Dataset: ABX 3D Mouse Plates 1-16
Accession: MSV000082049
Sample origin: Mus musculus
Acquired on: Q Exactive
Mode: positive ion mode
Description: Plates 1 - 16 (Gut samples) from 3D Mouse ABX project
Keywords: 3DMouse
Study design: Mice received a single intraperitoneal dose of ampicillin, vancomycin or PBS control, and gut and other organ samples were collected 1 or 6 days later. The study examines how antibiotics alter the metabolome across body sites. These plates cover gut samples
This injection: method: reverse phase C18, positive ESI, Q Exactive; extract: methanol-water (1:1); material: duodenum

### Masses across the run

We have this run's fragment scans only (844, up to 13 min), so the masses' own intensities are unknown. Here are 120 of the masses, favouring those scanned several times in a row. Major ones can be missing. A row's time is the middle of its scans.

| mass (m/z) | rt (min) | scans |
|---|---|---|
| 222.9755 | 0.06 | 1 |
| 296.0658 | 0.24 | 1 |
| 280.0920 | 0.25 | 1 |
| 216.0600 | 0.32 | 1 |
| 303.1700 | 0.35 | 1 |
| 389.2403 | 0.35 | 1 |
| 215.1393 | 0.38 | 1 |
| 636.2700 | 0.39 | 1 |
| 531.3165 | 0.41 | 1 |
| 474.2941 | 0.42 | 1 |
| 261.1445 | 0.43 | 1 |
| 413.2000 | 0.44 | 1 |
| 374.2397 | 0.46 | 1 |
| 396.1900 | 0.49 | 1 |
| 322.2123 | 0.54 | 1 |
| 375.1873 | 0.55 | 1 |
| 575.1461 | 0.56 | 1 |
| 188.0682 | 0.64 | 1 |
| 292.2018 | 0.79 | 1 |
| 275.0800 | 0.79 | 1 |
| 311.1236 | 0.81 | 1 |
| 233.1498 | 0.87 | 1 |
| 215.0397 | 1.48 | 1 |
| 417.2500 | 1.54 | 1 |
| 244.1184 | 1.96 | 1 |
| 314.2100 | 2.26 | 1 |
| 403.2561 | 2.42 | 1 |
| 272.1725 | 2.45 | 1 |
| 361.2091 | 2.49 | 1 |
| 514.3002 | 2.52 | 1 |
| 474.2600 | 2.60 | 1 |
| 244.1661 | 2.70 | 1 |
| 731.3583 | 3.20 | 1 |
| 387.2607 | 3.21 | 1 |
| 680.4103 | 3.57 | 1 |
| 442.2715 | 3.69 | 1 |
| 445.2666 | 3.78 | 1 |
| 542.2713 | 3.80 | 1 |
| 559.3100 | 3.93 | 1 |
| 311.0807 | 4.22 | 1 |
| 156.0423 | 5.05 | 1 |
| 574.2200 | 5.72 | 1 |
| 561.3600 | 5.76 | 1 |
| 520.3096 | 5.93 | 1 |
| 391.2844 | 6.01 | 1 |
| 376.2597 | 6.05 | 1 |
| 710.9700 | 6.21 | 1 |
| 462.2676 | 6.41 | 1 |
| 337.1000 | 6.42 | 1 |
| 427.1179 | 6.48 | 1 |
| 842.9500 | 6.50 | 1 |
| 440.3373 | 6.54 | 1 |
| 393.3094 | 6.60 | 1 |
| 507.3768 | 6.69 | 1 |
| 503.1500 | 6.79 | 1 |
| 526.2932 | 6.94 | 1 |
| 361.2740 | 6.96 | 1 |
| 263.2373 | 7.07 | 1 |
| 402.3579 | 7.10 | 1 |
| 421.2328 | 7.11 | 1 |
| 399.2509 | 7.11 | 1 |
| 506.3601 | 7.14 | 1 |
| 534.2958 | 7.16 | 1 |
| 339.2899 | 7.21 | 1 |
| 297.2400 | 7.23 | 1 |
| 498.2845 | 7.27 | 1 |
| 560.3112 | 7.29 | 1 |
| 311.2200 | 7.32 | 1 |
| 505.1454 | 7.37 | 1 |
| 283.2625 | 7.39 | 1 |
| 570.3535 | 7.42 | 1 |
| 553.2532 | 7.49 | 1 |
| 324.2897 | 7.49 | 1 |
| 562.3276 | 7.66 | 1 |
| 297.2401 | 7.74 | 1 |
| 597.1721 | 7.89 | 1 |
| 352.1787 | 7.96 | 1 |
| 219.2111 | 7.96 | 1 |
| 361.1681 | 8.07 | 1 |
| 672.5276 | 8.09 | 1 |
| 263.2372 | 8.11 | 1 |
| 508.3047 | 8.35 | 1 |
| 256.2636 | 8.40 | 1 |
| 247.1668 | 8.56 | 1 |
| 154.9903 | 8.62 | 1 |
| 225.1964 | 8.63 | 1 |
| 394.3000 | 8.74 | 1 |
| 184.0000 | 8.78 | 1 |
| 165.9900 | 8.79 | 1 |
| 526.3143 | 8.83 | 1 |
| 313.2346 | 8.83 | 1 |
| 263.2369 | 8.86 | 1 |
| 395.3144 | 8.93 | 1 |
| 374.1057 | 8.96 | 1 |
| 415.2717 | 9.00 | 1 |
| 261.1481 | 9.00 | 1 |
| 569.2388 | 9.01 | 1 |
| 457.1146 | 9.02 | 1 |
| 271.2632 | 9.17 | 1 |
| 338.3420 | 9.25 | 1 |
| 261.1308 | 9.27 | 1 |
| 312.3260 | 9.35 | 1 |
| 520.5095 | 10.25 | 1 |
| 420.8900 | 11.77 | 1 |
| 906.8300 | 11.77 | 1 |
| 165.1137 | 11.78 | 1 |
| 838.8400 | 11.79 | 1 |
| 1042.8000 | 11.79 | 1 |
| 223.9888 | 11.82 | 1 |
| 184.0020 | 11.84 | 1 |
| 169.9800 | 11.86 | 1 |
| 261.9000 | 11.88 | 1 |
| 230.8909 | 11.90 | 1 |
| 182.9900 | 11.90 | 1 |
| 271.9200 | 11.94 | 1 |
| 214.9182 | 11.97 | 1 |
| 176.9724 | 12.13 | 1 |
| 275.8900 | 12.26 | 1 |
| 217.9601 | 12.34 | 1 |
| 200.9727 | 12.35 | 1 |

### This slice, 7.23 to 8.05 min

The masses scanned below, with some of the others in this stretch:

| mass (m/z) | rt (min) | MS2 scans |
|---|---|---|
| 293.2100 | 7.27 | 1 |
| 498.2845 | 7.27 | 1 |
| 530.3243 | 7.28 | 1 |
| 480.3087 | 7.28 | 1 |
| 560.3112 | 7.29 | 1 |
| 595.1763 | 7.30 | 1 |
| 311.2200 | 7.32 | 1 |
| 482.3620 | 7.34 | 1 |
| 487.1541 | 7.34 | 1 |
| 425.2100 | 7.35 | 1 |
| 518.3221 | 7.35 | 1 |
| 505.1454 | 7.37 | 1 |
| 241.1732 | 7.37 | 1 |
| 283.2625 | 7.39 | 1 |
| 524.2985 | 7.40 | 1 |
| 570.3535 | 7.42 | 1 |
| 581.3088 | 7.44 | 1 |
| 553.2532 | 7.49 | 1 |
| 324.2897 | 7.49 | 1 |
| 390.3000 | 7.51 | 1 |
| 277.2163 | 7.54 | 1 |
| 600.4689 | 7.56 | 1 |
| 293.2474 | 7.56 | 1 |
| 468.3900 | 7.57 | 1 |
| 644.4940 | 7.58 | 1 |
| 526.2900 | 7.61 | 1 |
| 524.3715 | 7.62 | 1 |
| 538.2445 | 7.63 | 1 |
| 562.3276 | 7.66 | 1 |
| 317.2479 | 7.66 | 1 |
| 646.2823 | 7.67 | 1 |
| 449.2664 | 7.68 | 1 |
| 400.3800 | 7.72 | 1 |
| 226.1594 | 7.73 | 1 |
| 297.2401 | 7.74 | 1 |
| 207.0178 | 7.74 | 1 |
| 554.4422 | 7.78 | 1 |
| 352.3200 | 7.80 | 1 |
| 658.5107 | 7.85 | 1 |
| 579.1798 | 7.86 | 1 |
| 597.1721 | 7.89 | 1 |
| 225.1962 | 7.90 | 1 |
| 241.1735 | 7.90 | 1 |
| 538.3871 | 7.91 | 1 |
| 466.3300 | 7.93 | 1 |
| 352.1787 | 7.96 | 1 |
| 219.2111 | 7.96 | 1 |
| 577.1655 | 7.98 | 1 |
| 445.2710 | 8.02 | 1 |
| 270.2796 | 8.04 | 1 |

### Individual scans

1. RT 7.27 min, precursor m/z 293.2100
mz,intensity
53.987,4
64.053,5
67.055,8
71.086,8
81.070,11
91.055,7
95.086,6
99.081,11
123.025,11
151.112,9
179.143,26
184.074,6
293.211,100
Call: Small ions: 151.112 C10H15O+, 99.081 C6H11O+, 95.086 C7H11+, 91.055 C7H7+, 81.070 C6H9+, 71.086 C5H11+, 67.055 C5H7+. No formula scored well. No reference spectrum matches.

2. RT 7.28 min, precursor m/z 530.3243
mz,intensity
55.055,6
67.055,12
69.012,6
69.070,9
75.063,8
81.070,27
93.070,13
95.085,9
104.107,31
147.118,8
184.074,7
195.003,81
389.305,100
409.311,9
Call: Ion formula C27H49NO7P+; adduct and structure open.
Assigned peaks:
- m/z 55.055 C4H7+
- m/z 67.055 C5H7+
- m/z 69.070 C5H9+
- m/z 81.070 C6H9+
- m/z 93.070 C7H9+
- m/z 95.085 C7H11+
- m/z 104.107 C5H14NO+
- m/z 147.118 C11H15+
- m/z 184.074 C5H15NO4P+
- m/z 389.305 C25H41O3+

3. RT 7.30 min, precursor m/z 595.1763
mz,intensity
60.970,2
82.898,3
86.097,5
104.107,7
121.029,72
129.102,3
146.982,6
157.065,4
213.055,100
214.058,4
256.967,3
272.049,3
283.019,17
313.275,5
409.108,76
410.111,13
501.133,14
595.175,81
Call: Best ion formula, uncertain: C38H27O7+.
Assigned peaks:
- m/z 121.029 C7H5O2+
- m/z 213.055 C13H9O3+
- m/z 409.108 C26H17O5+
- m/z 501.133 C32H21O6+
- m/z 595.175 C38H27O7+ precursor

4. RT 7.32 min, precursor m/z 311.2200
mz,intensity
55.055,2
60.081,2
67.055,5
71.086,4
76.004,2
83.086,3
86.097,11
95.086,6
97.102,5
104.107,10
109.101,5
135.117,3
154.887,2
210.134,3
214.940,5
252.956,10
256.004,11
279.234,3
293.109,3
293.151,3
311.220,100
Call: Small ions: 135.117 C10H15+, 109.101 C8H13+, 104.107 C5H14NO+, 97.102 C7H13+, 95.086 C7H11+, 86.097 C5H12N+, 71.086 C5H11+, 67.055 C5H7+, 60.081 C3H10N+, 55.055 C4H7+. No formula scored well. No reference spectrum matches.

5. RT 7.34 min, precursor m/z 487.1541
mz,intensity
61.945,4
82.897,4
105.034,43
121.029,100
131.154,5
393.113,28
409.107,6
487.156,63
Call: Best ion formula, uncertain: C32H23O5+.
Assigned peaks:
- m/z 105.034 C7H5O+
- m/z 121.029 C7H5O2+
- m/z 393.113 C26H17O4+
- m/z 409.107 C26H17O5+
- m/z 487.156 C32H23O5+ precursor

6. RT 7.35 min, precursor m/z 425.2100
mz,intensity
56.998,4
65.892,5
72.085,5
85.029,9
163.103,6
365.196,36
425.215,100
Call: Small ions: 85.029 C4H5O2+, 56.998 C2HO2+. Formula candidates: C22H34O6P+, score 0.11. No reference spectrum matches.

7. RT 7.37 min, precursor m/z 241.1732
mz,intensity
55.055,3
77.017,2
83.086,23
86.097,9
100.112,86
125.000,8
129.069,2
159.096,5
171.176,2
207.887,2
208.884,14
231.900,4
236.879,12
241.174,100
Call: Likely N,N'-Dicyclohexylthiourea, S=C(NC1CCCCC1)NC1CCCCC1 or a close isomer (C13H24N2S, [M+H]+). Class: Thioureas.
Assigned peaks:
- m/z 83.086 C6H11+
- m/z 86.097 C5H12N+
- m/z 100.112 C6H14N+
- m/z 159.096 C7H15N2S+
- m/z 241.174 C13H25N2S+ precursor
Candidates for C13H24N2S [M+H]+, with the chance of each:
- N,N'-Dicyclohexylthiourea, S=C(NC1CCCCC1)NC1CCCCC1: 0.40
- something else: 0.60

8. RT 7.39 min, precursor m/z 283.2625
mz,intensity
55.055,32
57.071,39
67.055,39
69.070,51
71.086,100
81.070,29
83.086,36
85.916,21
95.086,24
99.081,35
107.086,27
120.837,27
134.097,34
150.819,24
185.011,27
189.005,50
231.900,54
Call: Ion formula C18H35O2+; adduct and structure open.
Assigned peaks:
- m/z 55.055 C4H7+
- m/z 57.071 C4H9+
- m/z 67.055 C5H7+
- m/z 69.070 C5H9+
- m/z 71.086 C5H11+
- m/z 81.070 C6H9+
- m/z 83.086 C6H11+
- m/z 95.086 C7H11+
- m/z 99.081 C6H11O+
- m/z 107.086 C8H11+

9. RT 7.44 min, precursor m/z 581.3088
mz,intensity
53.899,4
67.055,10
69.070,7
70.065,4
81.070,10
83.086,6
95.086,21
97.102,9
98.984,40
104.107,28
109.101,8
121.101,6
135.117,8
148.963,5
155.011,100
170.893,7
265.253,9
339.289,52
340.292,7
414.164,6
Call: Tentatively the lipid LPI 18:1 (C27H51O12P, [M+H-H2O]+).
Assigned peaks:
- m/z 67.055 C5H7+
- m/z 69.070 C5H9+
- m/z 81.070 C6H9+
- m/z 83.086 C6H11+
- m/z 95.086 C7H11+
- m/z 97.102 C7H13+
- m/z 98.984 H4O4P+
- m/z 109.101 C8H13+
- m/z 121.101 C9H13+
- m/z 135.117 C10H15+
- m/z 148.963 C3H2O5P+
- m/z 155.011 C3H8O5P+
- m/z 265.253 C18H33O+
- m/z 339.289 C21H39O3+

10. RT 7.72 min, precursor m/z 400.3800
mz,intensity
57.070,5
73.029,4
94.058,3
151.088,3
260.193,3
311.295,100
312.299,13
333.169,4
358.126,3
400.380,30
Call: Ion formula C24H50NO3+; adduct and structure open.
Assigned peaks:
- m/z 57.070 C4H9+
- m/z 311.295 C20H39O2+
- m/z 400.380 C24H50NO3+ precursor
Candidates for C24H50NO3 [M]+, with the chance of each:
- 2-hydroxyethyl-dimethyl-(2-octadecanoyloxyethyl)azanium, CCCCCCCCCCCCCCCCCC(=O)OCC[N+](C)(C)CCO: 0.42
- something else: 0.58

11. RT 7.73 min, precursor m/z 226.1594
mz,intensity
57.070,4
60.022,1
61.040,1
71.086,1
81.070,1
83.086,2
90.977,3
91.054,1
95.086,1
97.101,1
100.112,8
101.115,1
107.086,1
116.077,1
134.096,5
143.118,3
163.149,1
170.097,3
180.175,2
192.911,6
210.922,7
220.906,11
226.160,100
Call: Ion formula C16H20N+; adduct and structure open.

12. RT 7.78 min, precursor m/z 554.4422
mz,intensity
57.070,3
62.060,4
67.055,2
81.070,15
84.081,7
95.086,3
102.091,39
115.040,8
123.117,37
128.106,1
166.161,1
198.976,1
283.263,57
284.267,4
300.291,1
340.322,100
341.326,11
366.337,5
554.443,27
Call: Ion formula C32H60NO6+; adduct and structure open. Class: Fatty Acyls.
Assigned peaks:
- m/z 81.070 C6H9+
- m/z 84.081 C5H10N+
- m/z 102.091 C5H12NO+
- m/z 115.040 C5H7O3+
- m/z 123.117 C9H15+
- m/z 283.263 C18H35O2+
- m/z 340.322 C21H42NO2+
- m/z 366.337 C23H44NO2+
- m/z 554.443 C32H60NO6+ precursor

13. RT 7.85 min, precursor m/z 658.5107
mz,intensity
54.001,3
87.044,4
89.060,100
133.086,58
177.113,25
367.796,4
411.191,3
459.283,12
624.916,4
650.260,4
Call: Likely formula C33H68O11 ([M+NH4]+, ion C33H72NO11+).
Assigned peaks:
- m/z 87.044 C4H7O2+
- m/z 89.060 C4H9O2+
- m/z 133.086 C6H13O3+
- m/z 177.113 C8H17O4+
Candidates for C33H68O11 [M+NH4]+, with the chance of each:
- C13-Alcohol-10-ethoxylate, CCCCCCCCCCCCCOCCOCCOCCOCCOCCOCCOCCOCCOCCOCCO: 0.23
- CCCCCCCCCCCC(C)OCCOCCOCCOCCOCCOCCOCCOCCOCCOCCO: 0.20
- CC(C)CCCCCCCCCCOCCOCCOCCOCCOCCOCCOCCOCCOCCOCCO: 0.05
- something else: 0.52

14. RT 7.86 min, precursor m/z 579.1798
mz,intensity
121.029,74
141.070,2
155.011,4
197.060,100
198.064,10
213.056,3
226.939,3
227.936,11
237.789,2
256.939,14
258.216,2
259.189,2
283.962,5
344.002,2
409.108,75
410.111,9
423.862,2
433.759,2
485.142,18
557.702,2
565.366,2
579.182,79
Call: Best ion formula, uncertain: C38H27O6+.
Assigned peaks:
- m/z 121.029 C7H5O2+
- m/z 197.060 C13H9O2+
- m/z 409.108 C26H17O5+
- m/z 579.182 C38H27O6+ precursor

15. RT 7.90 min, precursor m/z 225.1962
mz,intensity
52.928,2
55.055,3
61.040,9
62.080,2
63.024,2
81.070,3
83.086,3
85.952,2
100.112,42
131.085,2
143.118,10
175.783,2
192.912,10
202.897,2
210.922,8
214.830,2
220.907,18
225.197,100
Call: Likely Dicyclohexylurea, O=C(NC1CCCCC1)NC1CCCCC1 or a close isomer (C13H24N2O, [M+H]+). Class: Organic carbonic acids and derivatives.
Assigned peaks:
- m/z 55.055 C4H7+
- m/z 63.024 C5H3+
- m/z 81.070 C6H9+
- m/z 83.086 C6H11+
- m/z 100.112 C6H14N+
- m/z 143.118 C7H15N2O+
- m/z 225.197 C13H25N2O+ precursor
Candidates for C13H24N2O [M+H]+, with the chance of each:
- Dicyclohexylurea, O=C(NC1CCCCC1)NC1CCCCC1: 0.43
- something else: 0.57

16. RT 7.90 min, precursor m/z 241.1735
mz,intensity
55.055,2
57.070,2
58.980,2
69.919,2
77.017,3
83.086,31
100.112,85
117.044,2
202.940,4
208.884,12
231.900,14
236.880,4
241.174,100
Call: Tentatively N,N'-Dicyclohexylthiourea, S=C(NC1CCCCC1)NC1CCCCC1 (C13H24N2S, [M+H]+). Class: Thioureas.
Assigned peaks:
- m/z 83.086 C6H11+
- m/z 100.112 C6H14N+
- m/z 241.174 C13H25N2S+ precursor
Candidates for C13H24N2S [M+H]+, with the chance of each:
- N,N'-Dicyclohexylthiourea, S=C(NC1CCCCC1)NC1CCCCC1: 0.63
- something else: 0.37

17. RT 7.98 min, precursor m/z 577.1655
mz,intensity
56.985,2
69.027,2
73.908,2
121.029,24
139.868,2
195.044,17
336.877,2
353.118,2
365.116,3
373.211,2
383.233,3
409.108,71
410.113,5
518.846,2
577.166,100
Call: Formula candidates: C25H34N2NaO8S2+, score 0.09. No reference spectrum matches.

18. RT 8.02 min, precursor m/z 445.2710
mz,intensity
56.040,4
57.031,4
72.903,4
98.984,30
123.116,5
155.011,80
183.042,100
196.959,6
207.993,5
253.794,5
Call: Formula candidates: C23H42O6P+, score 0.42. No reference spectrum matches.

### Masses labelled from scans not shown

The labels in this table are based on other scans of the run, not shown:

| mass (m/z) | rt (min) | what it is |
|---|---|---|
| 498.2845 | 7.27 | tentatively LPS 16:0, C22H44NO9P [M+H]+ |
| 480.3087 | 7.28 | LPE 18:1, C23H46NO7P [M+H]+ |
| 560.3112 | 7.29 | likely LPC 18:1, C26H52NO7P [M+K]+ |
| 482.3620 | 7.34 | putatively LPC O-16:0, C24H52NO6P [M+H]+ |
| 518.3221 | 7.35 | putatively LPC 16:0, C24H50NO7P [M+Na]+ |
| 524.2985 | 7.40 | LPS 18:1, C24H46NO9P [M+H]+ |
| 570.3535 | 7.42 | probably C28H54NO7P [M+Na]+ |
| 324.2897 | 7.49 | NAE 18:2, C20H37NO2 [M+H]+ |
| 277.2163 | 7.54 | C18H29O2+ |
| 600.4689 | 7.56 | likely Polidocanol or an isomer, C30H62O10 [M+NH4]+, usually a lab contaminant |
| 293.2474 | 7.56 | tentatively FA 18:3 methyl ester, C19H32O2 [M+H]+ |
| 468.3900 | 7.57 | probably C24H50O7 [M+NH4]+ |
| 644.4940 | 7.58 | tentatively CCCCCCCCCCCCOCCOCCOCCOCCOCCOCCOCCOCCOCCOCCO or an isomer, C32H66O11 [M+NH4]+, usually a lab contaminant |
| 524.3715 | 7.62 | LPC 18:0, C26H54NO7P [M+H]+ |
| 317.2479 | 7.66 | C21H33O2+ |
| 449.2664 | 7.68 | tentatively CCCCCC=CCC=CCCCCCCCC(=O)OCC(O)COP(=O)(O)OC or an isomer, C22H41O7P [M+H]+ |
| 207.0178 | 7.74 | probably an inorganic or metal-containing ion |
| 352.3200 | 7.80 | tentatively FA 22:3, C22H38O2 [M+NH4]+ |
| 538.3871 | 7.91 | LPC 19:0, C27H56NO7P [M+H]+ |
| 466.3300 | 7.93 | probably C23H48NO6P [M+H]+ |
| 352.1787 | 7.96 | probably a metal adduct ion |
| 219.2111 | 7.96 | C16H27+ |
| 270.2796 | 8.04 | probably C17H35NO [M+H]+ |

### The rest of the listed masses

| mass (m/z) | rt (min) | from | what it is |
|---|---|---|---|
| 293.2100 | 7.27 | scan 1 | unlabelled |
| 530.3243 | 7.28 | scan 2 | C27H49NO7P+ |
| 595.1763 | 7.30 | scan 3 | tentatively C38H27O7+ |
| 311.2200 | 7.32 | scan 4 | unlabelled |
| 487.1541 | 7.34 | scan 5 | tentatively C32H23O5+ |
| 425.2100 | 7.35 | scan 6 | unlabelled |
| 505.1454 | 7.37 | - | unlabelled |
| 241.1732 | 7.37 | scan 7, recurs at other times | likely N,N'-Dicyclohexylthiourea or an isomer, C13H24N2S [M+H]+, usually a lab contaminant (perhaps background, or a peak's tail) |
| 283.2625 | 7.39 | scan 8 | C18H35O2+ |
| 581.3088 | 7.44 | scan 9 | tentatively LPI 18:1, C27H51O12P [M+H-H2O]+ |
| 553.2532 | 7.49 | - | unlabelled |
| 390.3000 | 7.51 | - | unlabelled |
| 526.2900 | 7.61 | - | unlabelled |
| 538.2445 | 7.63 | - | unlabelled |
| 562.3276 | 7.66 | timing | probably [M+K]+ of the molecule that gives 524.3715 (LPC 18:0) |
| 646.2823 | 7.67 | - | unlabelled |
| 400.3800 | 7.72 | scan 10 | C24H50NO3+ |
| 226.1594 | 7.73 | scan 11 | probably C16H20N+ |
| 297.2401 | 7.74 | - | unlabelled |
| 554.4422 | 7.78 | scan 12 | C32H60NO6+ |
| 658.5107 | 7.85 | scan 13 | probably C33H68O11 [M+NH4]+ |
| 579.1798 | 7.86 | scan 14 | tentatively C38H27O6+ |
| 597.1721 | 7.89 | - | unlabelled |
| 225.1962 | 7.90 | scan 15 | likely Dicyclohexylurea or an isomer, C13H24N2O [M+H]+, usually a lab contaminant |
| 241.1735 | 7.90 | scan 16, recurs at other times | tentatively N,N'-Dicyclohexylthiourea, C13H24N2S [M+H]+, usually a lab contaminant (perhaps background, or a peak's tail) |
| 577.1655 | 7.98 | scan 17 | unlabelled |
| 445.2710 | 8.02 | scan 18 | unlabelled |

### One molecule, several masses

- At 7.62 min, 2 masses probably come from one molecule, LPC 18:0 (C26H54NO7P): 524.3715 [M+H]+ and 562.3276 [M+K]+.